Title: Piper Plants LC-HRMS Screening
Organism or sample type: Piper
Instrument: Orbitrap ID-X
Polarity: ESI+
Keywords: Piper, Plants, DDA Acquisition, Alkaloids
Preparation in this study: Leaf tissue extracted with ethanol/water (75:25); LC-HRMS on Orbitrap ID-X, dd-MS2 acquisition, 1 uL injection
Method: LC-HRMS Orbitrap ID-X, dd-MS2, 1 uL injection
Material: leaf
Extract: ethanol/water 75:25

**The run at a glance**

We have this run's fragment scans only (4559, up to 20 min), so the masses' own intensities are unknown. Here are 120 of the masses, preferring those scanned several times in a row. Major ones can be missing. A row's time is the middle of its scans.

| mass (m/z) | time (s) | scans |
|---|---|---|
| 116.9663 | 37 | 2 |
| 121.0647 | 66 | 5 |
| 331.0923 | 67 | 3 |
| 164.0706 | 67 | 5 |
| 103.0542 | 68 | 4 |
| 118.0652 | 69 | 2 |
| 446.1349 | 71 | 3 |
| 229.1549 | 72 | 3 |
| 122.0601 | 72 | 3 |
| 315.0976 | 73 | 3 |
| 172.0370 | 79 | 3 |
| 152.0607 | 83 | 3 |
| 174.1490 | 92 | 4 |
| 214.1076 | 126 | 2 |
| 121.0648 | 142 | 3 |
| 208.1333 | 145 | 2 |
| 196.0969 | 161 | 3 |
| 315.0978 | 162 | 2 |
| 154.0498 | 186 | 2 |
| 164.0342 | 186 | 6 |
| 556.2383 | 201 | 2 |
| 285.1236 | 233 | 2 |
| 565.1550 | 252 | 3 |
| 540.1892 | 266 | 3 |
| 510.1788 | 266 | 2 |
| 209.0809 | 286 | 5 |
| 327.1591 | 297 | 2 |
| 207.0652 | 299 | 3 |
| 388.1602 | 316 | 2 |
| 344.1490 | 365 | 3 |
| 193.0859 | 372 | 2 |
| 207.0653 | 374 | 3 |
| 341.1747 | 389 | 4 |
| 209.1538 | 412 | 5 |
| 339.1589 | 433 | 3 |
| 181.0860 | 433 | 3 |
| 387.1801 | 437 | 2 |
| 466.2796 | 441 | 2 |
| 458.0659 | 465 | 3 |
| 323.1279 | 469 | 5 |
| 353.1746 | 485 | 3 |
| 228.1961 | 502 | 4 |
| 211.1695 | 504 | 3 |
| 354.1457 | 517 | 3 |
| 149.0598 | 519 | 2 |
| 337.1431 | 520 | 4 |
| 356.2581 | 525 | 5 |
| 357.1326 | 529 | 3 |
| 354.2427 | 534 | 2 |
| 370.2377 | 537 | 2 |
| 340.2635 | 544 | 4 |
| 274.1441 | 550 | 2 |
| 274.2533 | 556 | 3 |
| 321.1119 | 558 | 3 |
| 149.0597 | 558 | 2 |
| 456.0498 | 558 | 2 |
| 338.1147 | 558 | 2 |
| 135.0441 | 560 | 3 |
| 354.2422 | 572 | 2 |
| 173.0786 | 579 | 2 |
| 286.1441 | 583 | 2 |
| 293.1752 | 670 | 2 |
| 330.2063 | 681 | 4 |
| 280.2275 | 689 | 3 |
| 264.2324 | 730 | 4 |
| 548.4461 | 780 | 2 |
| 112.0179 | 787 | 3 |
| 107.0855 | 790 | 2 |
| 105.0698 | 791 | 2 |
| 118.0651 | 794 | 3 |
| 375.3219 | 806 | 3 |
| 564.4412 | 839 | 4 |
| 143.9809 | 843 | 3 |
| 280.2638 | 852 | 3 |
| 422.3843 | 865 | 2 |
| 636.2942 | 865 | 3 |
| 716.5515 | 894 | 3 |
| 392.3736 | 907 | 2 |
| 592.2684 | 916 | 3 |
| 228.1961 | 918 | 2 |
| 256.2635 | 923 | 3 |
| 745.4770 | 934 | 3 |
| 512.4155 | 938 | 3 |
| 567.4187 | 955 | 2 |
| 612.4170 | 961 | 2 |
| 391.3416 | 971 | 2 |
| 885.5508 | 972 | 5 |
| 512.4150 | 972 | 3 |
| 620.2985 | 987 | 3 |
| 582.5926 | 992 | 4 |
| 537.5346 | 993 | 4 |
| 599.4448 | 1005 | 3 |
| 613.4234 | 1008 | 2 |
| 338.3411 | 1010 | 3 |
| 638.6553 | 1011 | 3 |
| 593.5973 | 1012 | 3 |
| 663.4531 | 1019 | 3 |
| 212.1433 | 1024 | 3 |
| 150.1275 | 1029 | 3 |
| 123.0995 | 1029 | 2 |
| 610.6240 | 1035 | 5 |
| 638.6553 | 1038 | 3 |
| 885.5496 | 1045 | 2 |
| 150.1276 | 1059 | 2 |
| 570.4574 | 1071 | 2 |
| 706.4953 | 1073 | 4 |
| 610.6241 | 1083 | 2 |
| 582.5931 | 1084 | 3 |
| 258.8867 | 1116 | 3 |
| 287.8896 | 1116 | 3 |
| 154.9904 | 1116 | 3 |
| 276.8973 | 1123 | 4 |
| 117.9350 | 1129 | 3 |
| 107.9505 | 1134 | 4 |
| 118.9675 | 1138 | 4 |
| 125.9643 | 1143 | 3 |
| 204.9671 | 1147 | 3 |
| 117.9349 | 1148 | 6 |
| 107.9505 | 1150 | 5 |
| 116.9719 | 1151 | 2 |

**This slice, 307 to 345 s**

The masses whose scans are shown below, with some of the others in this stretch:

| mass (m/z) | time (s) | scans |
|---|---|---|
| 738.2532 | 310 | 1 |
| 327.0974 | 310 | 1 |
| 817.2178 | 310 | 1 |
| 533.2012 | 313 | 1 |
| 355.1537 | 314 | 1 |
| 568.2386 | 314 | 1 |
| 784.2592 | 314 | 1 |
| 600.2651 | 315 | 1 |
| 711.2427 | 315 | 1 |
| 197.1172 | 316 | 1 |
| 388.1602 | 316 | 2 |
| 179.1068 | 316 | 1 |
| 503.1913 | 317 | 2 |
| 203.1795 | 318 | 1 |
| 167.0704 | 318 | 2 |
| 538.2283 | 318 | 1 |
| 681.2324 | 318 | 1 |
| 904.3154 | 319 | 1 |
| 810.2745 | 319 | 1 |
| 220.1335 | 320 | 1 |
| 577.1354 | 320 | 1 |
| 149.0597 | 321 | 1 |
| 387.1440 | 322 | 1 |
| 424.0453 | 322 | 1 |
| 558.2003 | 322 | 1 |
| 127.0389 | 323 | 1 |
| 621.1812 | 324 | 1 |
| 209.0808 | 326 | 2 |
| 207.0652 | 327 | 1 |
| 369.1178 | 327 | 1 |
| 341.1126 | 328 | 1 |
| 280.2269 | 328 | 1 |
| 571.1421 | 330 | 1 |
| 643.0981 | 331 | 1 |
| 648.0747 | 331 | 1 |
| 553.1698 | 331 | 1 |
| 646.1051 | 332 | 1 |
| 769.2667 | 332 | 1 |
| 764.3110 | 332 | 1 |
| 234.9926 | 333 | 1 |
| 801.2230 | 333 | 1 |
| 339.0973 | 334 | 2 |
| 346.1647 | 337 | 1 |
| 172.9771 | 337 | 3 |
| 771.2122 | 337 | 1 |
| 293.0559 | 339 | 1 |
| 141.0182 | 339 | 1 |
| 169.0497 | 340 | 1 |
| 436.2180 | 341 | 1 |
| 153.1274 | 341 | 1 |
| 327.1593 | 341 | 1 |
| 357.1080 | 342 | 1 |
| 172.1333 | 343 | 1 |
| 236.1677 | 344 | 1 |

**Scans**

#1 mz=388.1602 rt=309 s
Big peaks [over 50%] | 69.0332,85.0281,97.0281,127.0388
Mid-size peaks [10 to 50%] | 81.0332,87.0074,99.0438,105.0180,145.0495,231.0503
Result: Ion C17H26NO9+, likely [M+NH4]+ of C17H22O9; structure open. Estimated probability 0.96. Class: Organooxygen compounds.
Ranked candidates for C17H22O9 [M+NH4]+:
- O=C(O)CC(=O)OCC1OC(OCCc2ccccc2)C(O)C(O)C1O (in silico) (0.15)
- something else (0.85)
Peak assignments:
- 69.0332 = C4H5O+
- 81.0332 = C5H5O+
- 85.0281 = C4H5O2+
- 87.0074 = C3H3O3+
- 97.0281 = C5H5O2+
- 99.0438 = C5H7O2+
- 105.0180 = C3H5O4+
- 127.0388 = C6H7O3+
- 145.0495 = C6H9O4+
- 231.0503 = C9H11O7+

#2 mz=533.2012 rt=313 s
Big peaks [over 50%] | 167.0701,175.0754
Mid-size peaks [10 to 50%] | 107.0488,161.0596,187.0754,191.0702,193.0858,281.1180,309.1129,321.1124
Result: [M+H-H2O]+ of C27H34O12; a weak lead is COc1cc(C2Oc3c(OC)cc(C=CCO)cc3C2COC2OC(CO)C(O)C(O)C2O)cc(OC)c1O or something close to it. Estimated probability 0.51. Class: 2-arylbenzofuran flavonoids.
Peak assignments:
- 107.0488 = C7H7O+
- 161.0596 = C10H9O2+
- 167.0701 = C9H11O3+
- 175.0754 = C11H11O2+
- 187.0754 = C12H11O2+
- 191.0702 = C11H11O3+
- 193.0858 = C11H13O3+
- 321.1124 = C20H17O4+

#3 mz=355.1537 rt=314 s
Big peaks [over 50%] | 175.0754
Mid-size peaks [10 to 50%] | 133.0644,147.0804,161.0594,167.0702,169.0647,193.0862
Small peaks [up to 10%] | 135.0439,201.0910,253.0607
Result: Composition C21H23O5+; not identified further. Estimated probability 0.99.
Peak assignments:
- 133.0644 = C9H9O+
- 135.0439 = C8H7O2+
- 147.0804 = C10H11O+
- 161.0594 = C10H9O2+
- 167.0702 = C9H11O3+
- 169.0647 = C12H9O+
- 175.0754 = C11H11O2+
- 193.0862 = C11H13O3+
- 201.0910 = C13H13O2+

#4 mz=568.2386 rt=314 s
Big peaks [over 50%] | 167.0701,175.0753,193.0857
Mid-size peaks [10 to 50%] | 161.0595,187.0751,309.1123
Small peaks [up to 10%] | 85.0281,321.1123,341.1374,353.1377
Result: Elutes with scan 2, and together they fit one molecule, C27H34O12, as [M+H-H2O]+ there and [M+NH4]+ here. [M+NH4]+ of C27H34O12; a weak lead is COc1cc(C2Oc3c(OC)cc(C=CCO)cc3C2COC2OC(CO)C(O)C(O)C2O)cc(OC)c1O or something close to it. Estimated probability 0.52. Class: 2-arylbenzofuran flavonoids.
Peak assignments:
- 85.0281 = C4H5O2+
- 161.0595 = C10H9O2+
- 167.0701 = C9H11O3+
- 175.0753 = C11H11O2+
- 187.0751 = C12H11O2+
- 193.0857 = C11H13O3+
- 309.1123 = C19H17O4+
- 341.1374 = C20H21O5+

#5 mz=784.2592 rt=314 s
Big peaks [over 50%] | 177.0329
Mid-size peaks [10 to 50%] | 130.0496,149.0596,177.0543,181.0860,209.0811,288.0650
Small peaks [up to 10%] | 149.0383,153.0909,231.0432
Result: Low-mass fragments fit 153.0909 C9H13O2+, 130.0496 C5H8NO3+.

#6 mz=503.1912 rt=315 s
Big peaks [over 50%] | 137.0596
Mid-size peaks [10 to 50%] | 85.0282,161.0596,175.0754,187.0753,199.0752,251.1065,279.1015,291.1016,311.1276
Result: Composition C26H31O10+; not identified further. Estimated probability 1.00.
Peak assignments:
- 85.0282 = C4H5O2+
- 137.0596 = C8H9O2+
- 161.0596 = C10H9O2+
- 175.0754 = C11H11O2+
- 187.0753 = C12H11O2+
- 199.0752 = C13H11O2+
- 251.1065 = C17H15O2+
- 279.1015 = C18H15O3+
- 291.1016 = C19H15O3+
- 311.1276 = C19H19O4+

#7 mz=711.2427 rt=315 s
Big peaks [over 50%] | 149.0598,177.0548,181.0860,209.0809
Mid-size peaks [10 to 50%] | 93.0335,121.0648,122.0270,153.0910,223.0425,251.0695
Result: Low-mass fragments fit 153.0910 C9H13O2+, 121.0648 C8H9O+, 93.0335 C6H5O+.

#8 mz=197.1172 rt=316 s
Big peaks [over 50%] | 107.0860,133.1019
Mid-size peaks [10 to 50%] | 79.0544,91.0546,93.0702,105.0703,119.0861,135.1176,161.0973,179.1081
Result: Ion C11H17O3+, likely [M+H]+ of C11H16O3; structure open. Estimated probability 0.95.
Ranked candidates for C11H16O3 [M+H]+:
- Loliolide, CC1(C)CC(O)CC2(C)OC(=O)C=C12 (0.28)
- 9-ethyl-8-hydroxy-4-oxatricyclo[5.2.1.02,6]decan-3-one, CCC1C(O)C2CC1C1C(=O)OCC21 (0.09)
- 8-hydroxy-5,5-dimethyl-4-oxatricyclo[5.2.1.02,6]decan-3-one, CC1(C)OC(=O)C2C3CC(O)C(C3)C21 (0.07)
- 8-ethyl-9-hydroxy-4-oxatricyclo[5.2.1.02,6]decan-3-one, CCC1C(O)C2CC1C1COC(=O)C21 (0.06)
- something else (0.50)
Peak assignments:
- 79.0544 = C6H7+
- 91.0546 = C7H7+
- 93.0702 = C7H9+
- 105.0703 = C8H9+ loss of C3H8O3
- 107.0860 = C8H11+ loss of C3H6O3
- 119.0861 = C9H11+ loss of C2H6O3
- 133.1019 = C10H13+ loss of CH2O2 + H2O

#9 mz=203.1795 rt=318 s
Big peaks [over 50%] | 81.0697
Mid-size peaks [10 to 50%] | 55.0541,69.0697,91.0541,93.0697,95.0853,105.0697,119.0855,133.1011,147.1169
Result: Composition C15H23+; not identified further. Estimated probability 0.99.
Peak assignments:
- 55.0541 = C4H7+
- 69.0697 = C5H9+
- 81.0697 = C6H9+
- 91.0541 = C7H7+
- 93.0697 = C7H9+
- 95.0853 = C7H11+
- 105.0697 = C8H9+ loss of C7H14
- 119.0855 = C9H11+ loss of C6H12
- 133.1011 = C10H13+ loss of C5H10
- 147.1169 = C11H15+ loss of C4H8

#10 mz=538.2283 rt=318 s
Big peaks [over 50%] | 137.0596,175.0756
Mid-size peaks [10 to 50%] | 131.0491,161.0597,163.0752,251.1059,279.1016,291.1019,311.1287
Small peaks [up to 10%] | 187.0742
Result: [M+NH4]+ of C26H32O11; a weak lead is COc1cc(C2Oc3c(OC)cc(C=CCO)cc3C2COC2OC(CO)C(O)C(O)C2O)ccc1O or something close to it. Estimated probability 0.52. Class: 2-arylbenzofuran flavonoids.
Peak assignments:
- 131.0491 = C9H7O+
- 137.0596 = C8H9O2+
- 161.0597 = C10H9O2+
- 163.0752 = C10H11O2+
- 175.0756 = C11H11O2+
- 187.0742 = C12H11O2+
- 251.1059 = C17H15O2+
- 279.1016 = C18H15O3+
- 291.1019 = C19H15O3+

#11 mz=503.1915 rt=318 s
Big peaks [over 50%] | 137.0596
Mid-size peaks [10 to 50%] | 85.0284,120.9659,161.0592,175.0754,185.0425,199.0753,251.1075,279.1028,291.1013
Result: Appears at about the same time as scan 10, and together they fit one molecule, C26H32O11, as [M+NH4]+ there and [M+H-H2O]+ here. The ion is then C26H31O10+.
Peak assignments:
- 85.0284 = C4H5O2+
- 137.0596 = C8H9O2+
- 161.0592 = C10H9O2+
- 175.0754 = C11H11O2+
- 199.0753 = C13H11O2+
- 291.1013 = C19H15O3+

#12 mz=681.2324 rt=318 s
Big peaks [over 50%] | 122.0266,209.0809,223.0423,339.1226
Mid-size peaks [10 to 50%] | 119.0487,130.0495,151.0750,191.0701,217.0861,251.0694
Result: Low-mass fragments fit 130.0495 C5H8NO3+.

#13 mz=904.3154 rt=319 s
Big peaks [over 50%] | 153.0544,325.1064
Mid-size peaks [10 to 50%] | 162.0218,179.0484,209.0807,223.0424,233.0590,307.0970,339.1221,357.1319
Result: Low-mass fragments fit 153.0544 C8H9O3+.

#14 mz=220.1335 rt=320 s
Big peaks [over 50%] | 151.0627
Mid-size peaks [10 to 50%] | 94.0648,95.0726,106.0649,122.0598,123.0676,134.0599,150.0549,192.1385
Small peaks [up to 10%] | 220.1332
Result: Ion C13H18NO2+, likely [M+H]+ of C13H17NO2; structure open. Estimated probability 0.73.
Peak assignments:
- 94.0648 = C6H8N+
- 106.0649 = C7H8N+
- 122.0598 = C7H8NO+ loss of C6H10O
- 123.0676 = C7H9NO+•
- 134.0599 = C8H8NO+ loss of C5H10O
- 150.0549 = C8H8NO2+ loss of C5H10
- 151.0627 = C8H9NO2+•
- 192.1385 = C12H18NO+ loss of CO
- 220.1332 = precursor

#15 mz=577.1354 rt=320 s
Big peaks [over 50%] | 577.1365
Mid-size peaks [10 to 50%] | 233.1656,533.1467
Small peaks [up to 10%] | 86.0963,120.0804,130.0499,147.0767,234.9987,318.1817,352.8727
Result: Low-mass fragments fit 147.0767 C5H11N2O3+, 130.0499 C5H8NO3+, 120.0804 C8H10N+, 86.0963 C5H12N+. Often a marker: 120.0804 (phenylalanine immonium); isomers are possible.

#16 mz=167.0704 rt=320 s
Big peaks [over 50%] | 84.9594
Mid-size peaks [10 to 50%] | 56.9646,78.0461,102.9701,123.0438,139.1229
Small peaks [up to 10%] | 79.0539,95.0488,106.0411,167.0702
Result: Reads as calcium adduct ion (CaC3H15N2O3+). Estimated probability 0.54.

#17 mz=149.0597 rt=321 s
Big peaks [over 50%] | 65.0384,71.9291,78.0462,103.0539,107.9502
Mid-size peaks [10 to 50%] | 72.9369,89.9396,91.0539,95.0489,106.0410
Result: Ion formula probably C9H9O2+. Estimated probability 0.63.
Peak assignments:
- 65.0384 = C5H5+ loss of C4H4O2
- 78.0462 = C6H6+•
- 91.0539 = C7H7+ loss of C2H2O2
- 95.0489 = C6H7O+ loss of C3H2O
- 103.0539 = C8H7+ loss of CH2O2
- 106.0410 = C7H6O+•

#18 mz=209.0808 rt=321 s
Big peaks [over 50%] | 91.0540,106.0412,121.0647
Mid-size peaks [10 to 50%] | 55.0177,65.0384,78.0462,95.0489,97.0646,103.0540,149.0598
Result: Composition C11H13O4+; not identified further. Estimated probability 1.00.
Peak assignments:
- 55.0177 = C3H3O+
- 65.0384 = C5H5+
- 78.0462 = C6H6+•
- 91.0540 = C7H7+
- 95.0489 = C6H7O+
- 97.0646 = C6H9O+
- 103.0540 = C8H7+
- 106.0412 = C7H6O+•
- 121.0647 = C8H9O+ loss of C3H4O3
- 149.0598 = C9H9O2+ loss of C2H4O2

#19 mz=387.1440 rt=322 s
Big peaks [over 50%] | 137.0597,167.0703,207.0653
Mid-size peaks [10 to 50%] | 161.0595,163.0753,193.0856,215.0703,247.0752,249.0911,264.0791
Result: Ion formula probably C21H23O7+. Estimated probability 0.80.
Ranked candidates for C21H22O7 [M+H]+:
- COc1cc(C2Oc3c(OC)cc(C=CC=O)cc3C2CO)cc(OC)c1O (0.20)
- something else (0.80)
Peak assignments:
- 137.0597 = C8H9O2+
- 161.0595 = C10H9O2+
- 163.0753 = C10H11O2+
- 167.0703 = C9H11O3+
- 193.0856 = C11H13O3+
- 207.0653 = C11H11O4+
- 215.0703 = C13H11O3+
- 249.0911 = C17H13O2+

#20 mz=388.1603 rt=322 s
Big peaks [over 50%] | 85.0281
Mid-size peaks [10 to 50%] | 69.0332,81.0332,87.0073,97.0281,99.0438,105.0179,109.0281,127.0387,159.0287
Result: Ion C17H26NO9+, likely [M+NH4]+ of C17H22O9; structure open. Estimated probability 0.99. Class: Organooxygen compounds.
Ranked candidates for C17H22O9 [M+NH4]+:
- O=C(O)CC(=O)OCC1OC(OCCc2ccccc2)C(O)C(O)C1O (in silico) (0.15)
- something else (0.85)
Peak assignments:
- 69.0332 = C4H5O+
- 81.0332 = C5H5O+
- 85.0281 = C4H5O2+
- 87.0073 = C3H3O3+
- 97.0281 = C5H5O2+
- 99.0438 = C5H7O2+
- 105.0179 = C3H5O4+
- 109.0281 = C6H5O2+
- 127.0387 = C6H7O3+
- 159.0287 = C6H7O5+

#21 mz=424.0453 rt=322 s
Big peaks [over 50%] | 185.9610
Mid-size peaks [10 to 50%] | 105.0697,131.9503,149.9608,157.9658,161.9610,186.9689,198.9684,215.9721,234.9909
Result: Likely inorganic or metal-containing ion. Estimated probability 0.80.

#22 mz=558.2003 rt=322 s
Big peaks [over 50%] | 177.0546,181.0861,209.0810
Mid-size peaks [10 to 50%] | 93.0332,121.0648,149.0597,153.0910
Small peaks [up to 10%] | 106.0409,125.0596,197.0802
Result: Ion C25H36NO11S+, likely [M+NH4]+ of C25H32O11S; structure open. Estimated probability 0.82.
Peak assignments:
- 93.0332 = C6H5O+
- 121.0648 = C8H9O+
- 125.0596 = C7H9O2+
- 149.0597 = C9H9O2+
- 153.0910 = C9H13O2+
- 177.0546 = C10H9O3+
- 181.0861 = C10H13O3+
- 197.0802 = C10H13O4+
- 209.0810 = C11H13O4+

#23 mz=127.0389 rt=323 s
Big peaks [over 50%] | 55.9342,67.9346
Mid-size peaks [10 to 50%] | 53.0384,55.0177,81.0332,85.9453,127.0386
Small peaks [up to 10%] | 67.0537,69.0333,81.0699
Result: Composition C6H7O3+; not identified further. Some main peaks are unassigned, so the spectrum may be mixed.

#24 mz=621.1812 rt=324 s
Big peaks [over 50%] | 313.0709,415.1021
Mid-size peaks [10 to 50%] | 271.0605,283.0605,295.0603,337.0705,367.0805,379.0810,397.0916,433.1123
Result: [M+H]+ of C29H32O15; a weak lead is CC(=O)OC1C(OC2C(c3c(O)cc4oc(-c5ccc(O)cc5)cc(=O)c4c3O)OC(CO)C(O)C2O)OC(C)C(O)C1O or something close to it. Estimated probability 0.52. Class: Flavonoids.
Peak assignments:
- 271.0605 = C15H11O5+
- 283.0605 = C16H11O5+
- 295.0603 = C17H11O5+
- 313.0709 = C17H13O6+
- 337.0705 = C19H13O6+
- 367.0805 = C20H15O7+
- 379.0810 = C21H15O7+
- 397.0916 = C21H17O8+
- 415.1021 = C21H19O9+
- 433.1123 = C21H21O10+

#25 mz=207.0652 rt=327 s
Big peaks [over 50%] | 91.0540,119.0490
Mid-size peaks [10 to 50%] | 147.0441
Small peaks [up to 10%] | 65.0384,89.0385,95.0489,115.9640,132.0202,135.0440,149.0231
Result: Composition C11H11O4+; not identified further. Estimated probability 1.00. Class: Cinnamic acids and derivatives.
Peak assignments:
- 65.0384 = C5H5+
- 89.0385 = C7H5+
- 91.0540 = C7H7+
- 119.0490 = C8H7O+ loss of C3H4O3
- 147.0441 = C9H7O2+ loss of C2H4O2
- 149.0231 = C8H5O3+ loss of C3H6O

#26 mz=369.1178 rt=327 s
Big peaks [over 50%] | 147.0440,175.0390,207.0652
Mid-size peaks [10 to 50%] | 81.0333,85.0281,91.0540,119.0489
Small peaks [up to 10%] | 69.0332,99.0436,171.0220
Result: Composition C17H21O9+; not identified further. Estimated probability 1.00. Class: Cinnamic acids and derivatives.
Peak assignments:
- 69.0332 = C4H5O+
- 81.0333 = C5H5O+
- 85.0281 = C4H5O2+
- 91.0540 = C7H7+
- 99.0436 = C5H7O2+
- 119.0489 = C8H7O+
- 147.0440 = C9H7O2+
- 175.0390 = C10H7O3+
- 207.0652 = C11H11O4+

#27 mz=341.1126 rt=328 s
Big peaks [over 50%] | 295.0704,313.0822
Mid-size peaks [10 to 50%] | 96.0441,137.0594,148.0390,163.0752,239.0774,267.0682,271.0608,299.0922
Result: Ion formula probably C18H17N2O5+. Estimated probability 0.56.
Peak assignments:
- 96.0441 = C5H6NO+
- 137.0594 = C8H9O2+
- 148.0390 = C8H6NO2+
- 163.0752 = C10H11O2+
- 295.0704 = C16H11N2O4+ loss of C2H6O
- 313.0822 = C16H13N2O5+ loss of C2H4

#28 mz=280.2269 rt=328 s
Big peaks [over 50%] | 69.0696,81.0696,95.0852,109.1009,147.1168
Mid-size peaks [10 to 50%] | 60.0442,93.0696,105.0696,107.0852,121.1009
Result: Ion formula probably C17H30NO2+. Estimated probability 0.78.
Peak assignments:
- 60.0442 = C2H6NO+
- 69.0696 = C5H9+
- 81.0696 = C6H9+
- 93.0696 = C7H9+
- 95.0852 = C7H11+
- 105.0696 = C8H9+
- 107.0852 = C8H11+
- 109.1009 = C8H13+
- 121.1009 = C9H13+
- 147.1168 = C11H15+

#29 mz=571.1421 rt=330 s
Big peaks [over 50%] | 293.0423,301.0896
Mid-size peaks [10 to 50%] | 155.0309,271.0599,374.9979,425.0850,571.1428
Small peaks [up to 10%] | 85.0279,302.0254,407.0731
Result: Ion C26H28NaO13+, likely [M+Na]+ of C26H28O13; structure open. Estimated probability 0.99. Class: Flavonoids.
Peak assignments:
- 85.0279 = C4H5O2+
- 155.0309 = C5H8NaO4+
- 271.0599 = C15H11O5+
- 293.0423 = C15H10NaO5+
- 301.0896 = C11H18NaO8+
- 407.0731 = C20H16NaO8+
- 571.1428 = precursor

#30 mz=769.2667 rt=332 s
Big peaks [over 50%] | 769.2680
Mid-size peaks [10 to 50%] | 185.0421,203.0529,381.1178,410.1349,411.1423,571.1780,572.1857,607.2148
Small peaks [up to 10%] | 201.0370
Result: Ion C37H46NaO16+, likely [M+Na]+ of C37H46O16; structure open. This ion alone may not settle the call. Estimated probability 0.91.
Peak assignments:
- 185.0421 = C6H10NaO5+
- 201.0370 = C6H10NaO6+
- 203.0529 = C6H12NaO6+
- 381.1178 = C18H21O9+
- 410.1349 = C23H22O7+•
- 607.2148 = C31H36NaO11+
- 769.2680 = precursor

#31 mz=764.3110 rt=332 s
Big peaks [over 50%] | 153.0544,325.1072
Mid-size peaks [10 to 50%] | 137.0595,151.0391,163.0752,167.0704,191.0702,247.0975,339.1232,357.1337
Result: Elutes with scan 30, and together they fit one molecule, C37H46O16, as [M+Na]+ there and [M+NH4]+ here. So this ion is probably C37H50NO16+.
Ranked candidates for C37H46O16 [M+NH4]+:
- COc1cc(C(O)C(CO)Oc2c(OC)cc(C3Oc4c(OC)cc(C=CCO)cc4C3COC3OC(CO)C(O)C(O)C3O)cc2OC)ccc1O (0.12)
- COc1cc(C(O)C(CO)Oc2c(OC)cc(C3Oc4c(OC)cc(C=CCO)cc4C3CO)cc2OC)ccc1OC1OC(CO)C(O)C(O)C1O (in silico) (0.03)
- something else (0.85)
Peak assignments:
- 137.0595 = C8H9O2+
- 151.0391 = C8H7O3+
- 153.0544 = C8H9O3+
- 163.0752 = C10H11O2+
- 167.0704 = C9H11O3+
- 191.0702 = C11H11O3+
- 325.1072 = C19H17O5+
- 339.1232 = C20H19O5+
- 357.1337 = C20H21O6+

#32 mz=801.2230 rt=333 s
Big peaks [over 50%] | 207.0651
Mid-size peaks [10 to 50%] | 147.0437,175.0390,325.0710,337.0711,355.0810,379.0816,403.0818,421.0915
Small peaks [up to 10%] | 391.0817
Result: [M+H]+ of C38H40O19; a weak lead is COc1cc(C=CC(=O)OC2C(c3c(O)c(C4OC(CO)C(O)C(O)C4O)c4oc(-c5ccc(O)cc5)cc(=O)c4c3O)OC(CO)C(O)C2O)cc(OC)c1O or something close to it. Estimated probability 0.52. Class: Flavonoids.
Peak assignments:
- 147.0437 = C9H7O2+
- 175.0390 = C10H7O3+
- 207.0651 = C11H11O4+
- 325.0710 = C18H13O6+
- 337.0711 = C19H13O6+
- 355.0810 = C19H15O7+
- 379.0816 = C21H15O7+
- 391.0817 = C22H15O7+
- 403.0818 = C23H15O7+
- 421.0915 = C23H17O8+

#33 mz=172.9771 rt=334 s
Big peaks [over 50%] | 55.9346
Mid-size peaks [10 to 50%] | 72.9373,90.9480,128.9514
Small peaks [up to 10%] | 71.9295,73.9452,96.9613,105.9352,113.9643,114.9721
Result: Likely inorganic or metal-containing ion. Estimated probability 0.80.

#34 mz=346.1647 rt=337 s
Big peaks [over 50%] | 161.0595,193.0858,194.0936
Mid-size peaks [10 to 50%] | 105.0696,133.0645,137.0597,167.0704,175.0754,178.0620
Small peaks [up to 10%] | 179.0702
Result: Composition C19H24NO5+; not identified further. Estimated probability 0.98.
Peak assignments:
- 105.0696 = C8H9+
- 133.0645 = C9H9O+
- 137.0597 = C8H9O2+
- 161.0595 = C10H9O2+
- 167.0704 = C9H11O3+
- 175.0754 = C11H11O2+
- 178.0620 = C10H10O3+•
- 179.0702 = C10H11O3+
- 193.0858 = C11H13O3+
- 194.0936 = C11H14O3+•

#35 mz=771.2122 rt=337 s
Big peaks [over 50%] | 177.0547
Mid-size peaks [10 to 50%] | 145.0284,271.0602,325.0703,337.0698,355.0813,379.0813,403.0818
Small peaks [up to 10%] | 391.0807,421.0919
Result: Composition C37H39O18+; not identified further. Estimated probability 1.00.
Peak assignments:
- 145.0284 = C9H5O2+
- 177.0547 = C10H9O3+
- 271.0602 = C15H11O5+
- 325.0703 = C18H13O6+
- 337.0698 = C19H13O6+
- 355.0813 = C19H15O7+
- 379.0813 = C21H15O7+
- 391.0807 = C22H15O7+
- 403.0818 = C23H15O7+
- 421.0919 = C23H17O8+

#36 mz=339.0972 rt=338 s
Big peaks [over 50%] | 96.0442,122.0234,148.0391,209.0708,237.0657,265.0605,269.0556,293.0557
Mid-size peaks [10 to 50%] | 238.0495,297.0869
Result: Ion C18H15N2O5+, likely [M+H]+ of C18H14N2O5; structure open. Estimated probability 0.72.
Peak assignments:
- 96.0442 = C5H6NO+
- 122.0234 = C6H4NO2+
- 148.0391 = C8H6NO2+
- 209.0708 = C13H9N2O+
- 237.0657 = C14H9N2O2+
- 238.0495 = C14H8NO3+
- 265.0605 = C15H9N2O3+ loss of C3H6O2
- 269.0556 = C14H9N2O4+ loss of C4H6O
- 293.0557 = C16H9N2O4+ loss of C2H6O
- 297.0869 = C16H13N2O4+ loss of C2H2O

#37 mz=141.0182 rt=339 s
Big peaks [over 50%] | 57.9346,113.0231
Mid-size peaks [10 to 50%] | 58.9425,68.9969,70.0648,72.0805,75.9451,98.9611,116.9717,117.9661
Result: Mass differences fit CO to 113.0231. Low-mass fragments fit 113.0231 C5H5O3+.

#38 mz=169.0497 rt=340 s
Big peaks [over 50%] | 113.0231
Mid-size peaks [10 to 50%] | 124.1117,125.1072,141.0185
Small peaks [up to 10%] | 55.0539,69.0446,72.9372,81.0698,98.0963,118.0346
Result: Ion C8H9O4+, likely [M+H]+ of C8H8O4; structure open. Estimated probability 0.84.
Ranked candidates for C8H8O4 [M+H]+:
- 2-ethoxy-5-hydroxycyclohexa-2,5-diene-1,4-dione, CCOC1=CC(=O)C(O)=CC1=O (0.41)
- ethyl 4-formylfuran-2-carboxylate, CCOC(=O)c1cc(C=O)co1 (0.03)
- ethyl 2-(furan-2-yl)-2-oxoacetate, CCOC(=O)C(=O)c1ccco1 (0.03)
- CCOC1=CC(=O)C=C(O)C1=O (in silico) (0.03)
- something else (0.50)
Peak assignments:
- 55.0539 = C4H7+
- 81.0698 = C6H9+ loss of C2O4
- 113.0231 = C5H5O3+ loss of C3H4O
- 141.0185 = C6H5O4+ loss of C2H4

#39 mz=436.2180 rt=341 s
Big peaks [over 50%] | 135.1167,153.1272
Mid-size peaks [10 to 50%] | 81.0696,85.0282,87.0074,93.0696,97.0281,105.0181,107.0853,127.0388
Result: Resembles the [M+NH4]+ spectrum of 2-[(2E)-4-hydroxy-3,7-dimethylocta-2,6-dienoxy]-6-(hydroxymethyl)oxane-3,4,5-triol (CC(C)=CCC(O)C(C)=CCOC1OC(CO)C(O)C(O)C1O, m/z 350.2173); the precursor differs by +C3H2O3. That gives C19H30O10 ([M+NH4]+). The link is tentative.
Peak assignments:
- 81.0696 = C6H9+
- 85.0282 = C4H5O2+
- 93.0696 = C7H9+
- 97.0281 = C5H5O2+
- 107.0853 = C8H11+
- 127.0388 = C6H7O3+
- 135.1167 = C10H15+
- 153.1272 = C10H17O+

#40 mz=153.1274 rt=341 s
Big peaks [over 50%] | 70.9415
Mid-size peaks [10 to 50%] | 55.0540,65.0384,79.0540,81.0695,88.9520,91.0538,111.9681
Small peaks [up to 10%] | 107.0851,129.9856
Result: Ion C10H17O+, likely [M+H]+ of C10H16O; structure open. Some main peaks are unassigned, so the spectrum may be mixed.

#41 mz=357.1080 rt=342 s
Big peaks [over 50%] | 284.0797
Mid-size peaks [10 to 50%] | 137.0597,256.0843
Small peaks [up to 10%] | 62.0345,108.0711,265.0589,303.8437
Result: Ion formula probably C18H17N2O6+. This ion alone may not settle the call. Estimated probability 0.83.
Peak assignments:
- 137.0597 = C8H9O2+
- 256.0843 = C14H12N2O3+•
- 284.0797 = C15H12N2O4+•

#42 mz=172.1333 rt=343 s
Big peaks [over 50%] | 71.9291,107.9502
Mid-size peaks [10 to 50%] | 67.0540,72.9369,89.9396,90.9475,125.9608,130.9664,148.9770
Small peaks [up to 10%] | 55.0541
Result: Ion formula probably C9H18NO2+. This spectrum alone may not be enough to confirm it. Some main peaks are unassigned, so the spectrum may be mixed.

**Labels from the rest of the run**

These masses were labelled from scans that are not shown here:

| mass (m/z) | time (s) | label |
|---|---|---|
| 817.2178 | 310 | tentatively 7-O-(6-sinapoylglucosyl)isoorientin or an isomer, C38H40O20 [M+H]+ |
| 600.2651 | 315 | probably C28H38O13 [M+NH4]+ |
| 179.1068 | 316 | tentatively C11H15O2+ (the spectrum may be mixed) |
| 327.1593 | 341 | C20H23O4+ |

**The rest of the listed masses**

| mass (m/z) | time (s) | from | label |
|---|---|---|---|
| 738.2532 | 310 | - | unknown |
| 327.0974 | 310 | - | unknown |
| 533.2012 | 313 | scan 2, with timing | probably [M+H-H2O]+ of the molecule that gives 568.2386 (C27H34O12) |
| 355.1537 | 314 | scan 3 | C21H23O5+ |
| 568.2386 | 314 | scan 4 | tentatively COc1cc(C2Oc3c(OC)cc(C=CCO)cc3C2COC2OC(CO)C(O)C(O)C2O)cc(OC)c1O or an isomer, C27H34O12 [M+NH4]+ |
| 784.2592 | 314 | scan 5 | unknown |
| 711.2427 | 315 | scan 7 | unknown |
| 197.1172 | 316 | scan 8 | probably C11H16O3 [M+H]+ |
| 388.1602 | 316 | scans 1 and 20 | probably C17H22O9 [M+NH4]+ |
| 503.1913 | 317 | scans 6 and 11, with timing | probably [M+H-H2O]+ of the molecule that gives 538.2283 (C26H32O11) |
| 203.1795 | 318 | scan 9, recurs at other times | C15H23+ (perhaps background, or a peak's tail) |
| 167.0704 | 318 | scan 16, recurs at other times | probably a calcium adduct ion (perhaps background, or a peak's tail) |
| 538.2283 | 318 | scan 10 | tentatively COc1cc(C2Oc3c(OC)cc(C=CCO)cc3C2COC2OC(CO)C(O)C(O)C2O)ccc1O or an isomer, C26H32O11 [M+NH4]+ |
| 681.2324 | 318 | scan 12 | unknown |
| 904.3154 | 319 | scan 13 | unknown |
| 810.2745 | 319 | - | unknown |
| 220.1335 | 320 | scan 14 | probably C13H17NO2 [M+H]+ |
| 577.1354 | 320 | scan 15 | unknown |
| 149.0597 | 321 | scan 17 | tentatively C9H9O2+ |
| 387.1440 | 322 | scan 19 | tentatively C21H23O7+ |
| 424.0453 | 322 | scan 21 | probably an inorganic or metal-containing ion |
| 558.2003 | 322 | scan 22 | probably C25H32O11S [M+NH4]+ |
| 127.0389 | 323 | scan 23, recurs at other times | probably C6H7O3+ (the spectrum may be mixed) (perhaps background, or a peak's tail) |
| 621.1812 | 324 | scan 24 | tentatively CC(=O)OC1C(OC2C(c3c(O)cc4oc(-c5ccc(O)cc5)cc(=O)c4c3O)OC(CO)C(O)C2O)OC(C)C(O)C1O or an isomer, C29H32O15 [M+H]+ |
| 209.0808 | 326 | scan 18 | C11H13O4+ |
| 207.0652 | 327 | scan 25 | C11H11O4+ |
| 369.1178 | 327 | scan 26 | C17H21O9+ |
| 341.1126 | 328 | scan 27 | tentatively C18H17N2O5+ |
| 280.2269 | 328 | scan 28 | tentatively C17H30NO2+ |
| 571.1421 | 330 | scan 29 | probably C26H28O13 [M+Na]+ |
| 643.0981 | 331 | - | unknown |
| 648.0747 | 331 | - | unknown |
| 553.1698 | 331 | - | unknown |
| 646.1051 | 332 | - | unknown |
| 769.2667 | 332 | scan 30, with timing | probably [M+Na]+ of the molecule that gives 764.3110 (C37H46O16) |
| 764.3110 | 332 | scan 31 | probably C37H46O16 [M+NH4]+ |
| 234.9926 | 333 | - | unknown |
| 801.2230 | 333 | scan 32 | tentatively COc1cc(C=CC(=O)OC2C(c3c(O)c(C4OC(CO)C(O)C(O)C4O)c4oc(-c5ccc(O)cc5)cc(=O)c4c3O)OC(CO)C(O)C2O)cc(OC)c1O or an isomer, C38H40O19 [M+H]+ |
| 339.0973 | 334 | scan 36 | probably C18H14N2O5 [M+H]+ |
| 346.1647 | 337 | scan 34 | C19H24NO5+ |
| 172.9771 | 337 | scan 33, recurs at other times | probably an inorganic or metal-containing ion (perhaps background, or a peak's tail) |
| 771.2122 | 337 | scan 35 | C37H39O18+ |
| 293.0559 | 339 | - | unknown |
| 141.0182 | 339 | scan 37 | unknown |
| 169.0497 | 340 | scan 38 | probably C8H8O4 [M+H]+ |
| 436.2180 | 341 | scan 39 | probably C19H30O10 [M+NH4]+ |
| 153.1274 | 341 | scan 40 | probably C10H16O [M+H]+ (the spectrum may be mixed) |
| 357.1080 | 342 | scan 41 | tentatively C18H17N2O6+ |
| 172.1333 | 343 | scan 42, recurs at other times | tentatively C9H18NO2+ (the spectrum may be mixed) (perhaps background, or a peak's tail) |
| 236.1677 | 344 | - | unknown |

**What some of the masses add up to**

- At 314 s, 2 masses probably come from one molecule, tentatively COc1cc(C2Oc3c(OC)cc(C=CCO)cc3C2COC2OC(CO)C(O)C(O)C2O)cc(OC)c1O or an isomer (C27H34O12): 568.2386 [M+NH4]+ and 533.2012 [M+H-H2O]+.
- At 318 s, 2 masses probably come from one molecule, tentatively COc1cc(C2Oc3c(OC)cc(C=CCO)cc3C2COC2OC(CO)C(O)C(O)C2O)ccc1O or an isomer (C26H32O11): 538.2283 [M+NH4]+ and 503.1913 [M+H-H2O]+.
- At 332 s, 2 masses probably come from one molecule, C37H46O16: 764.3110 [M+NH4]+ and 769.2667 [M+Na]+.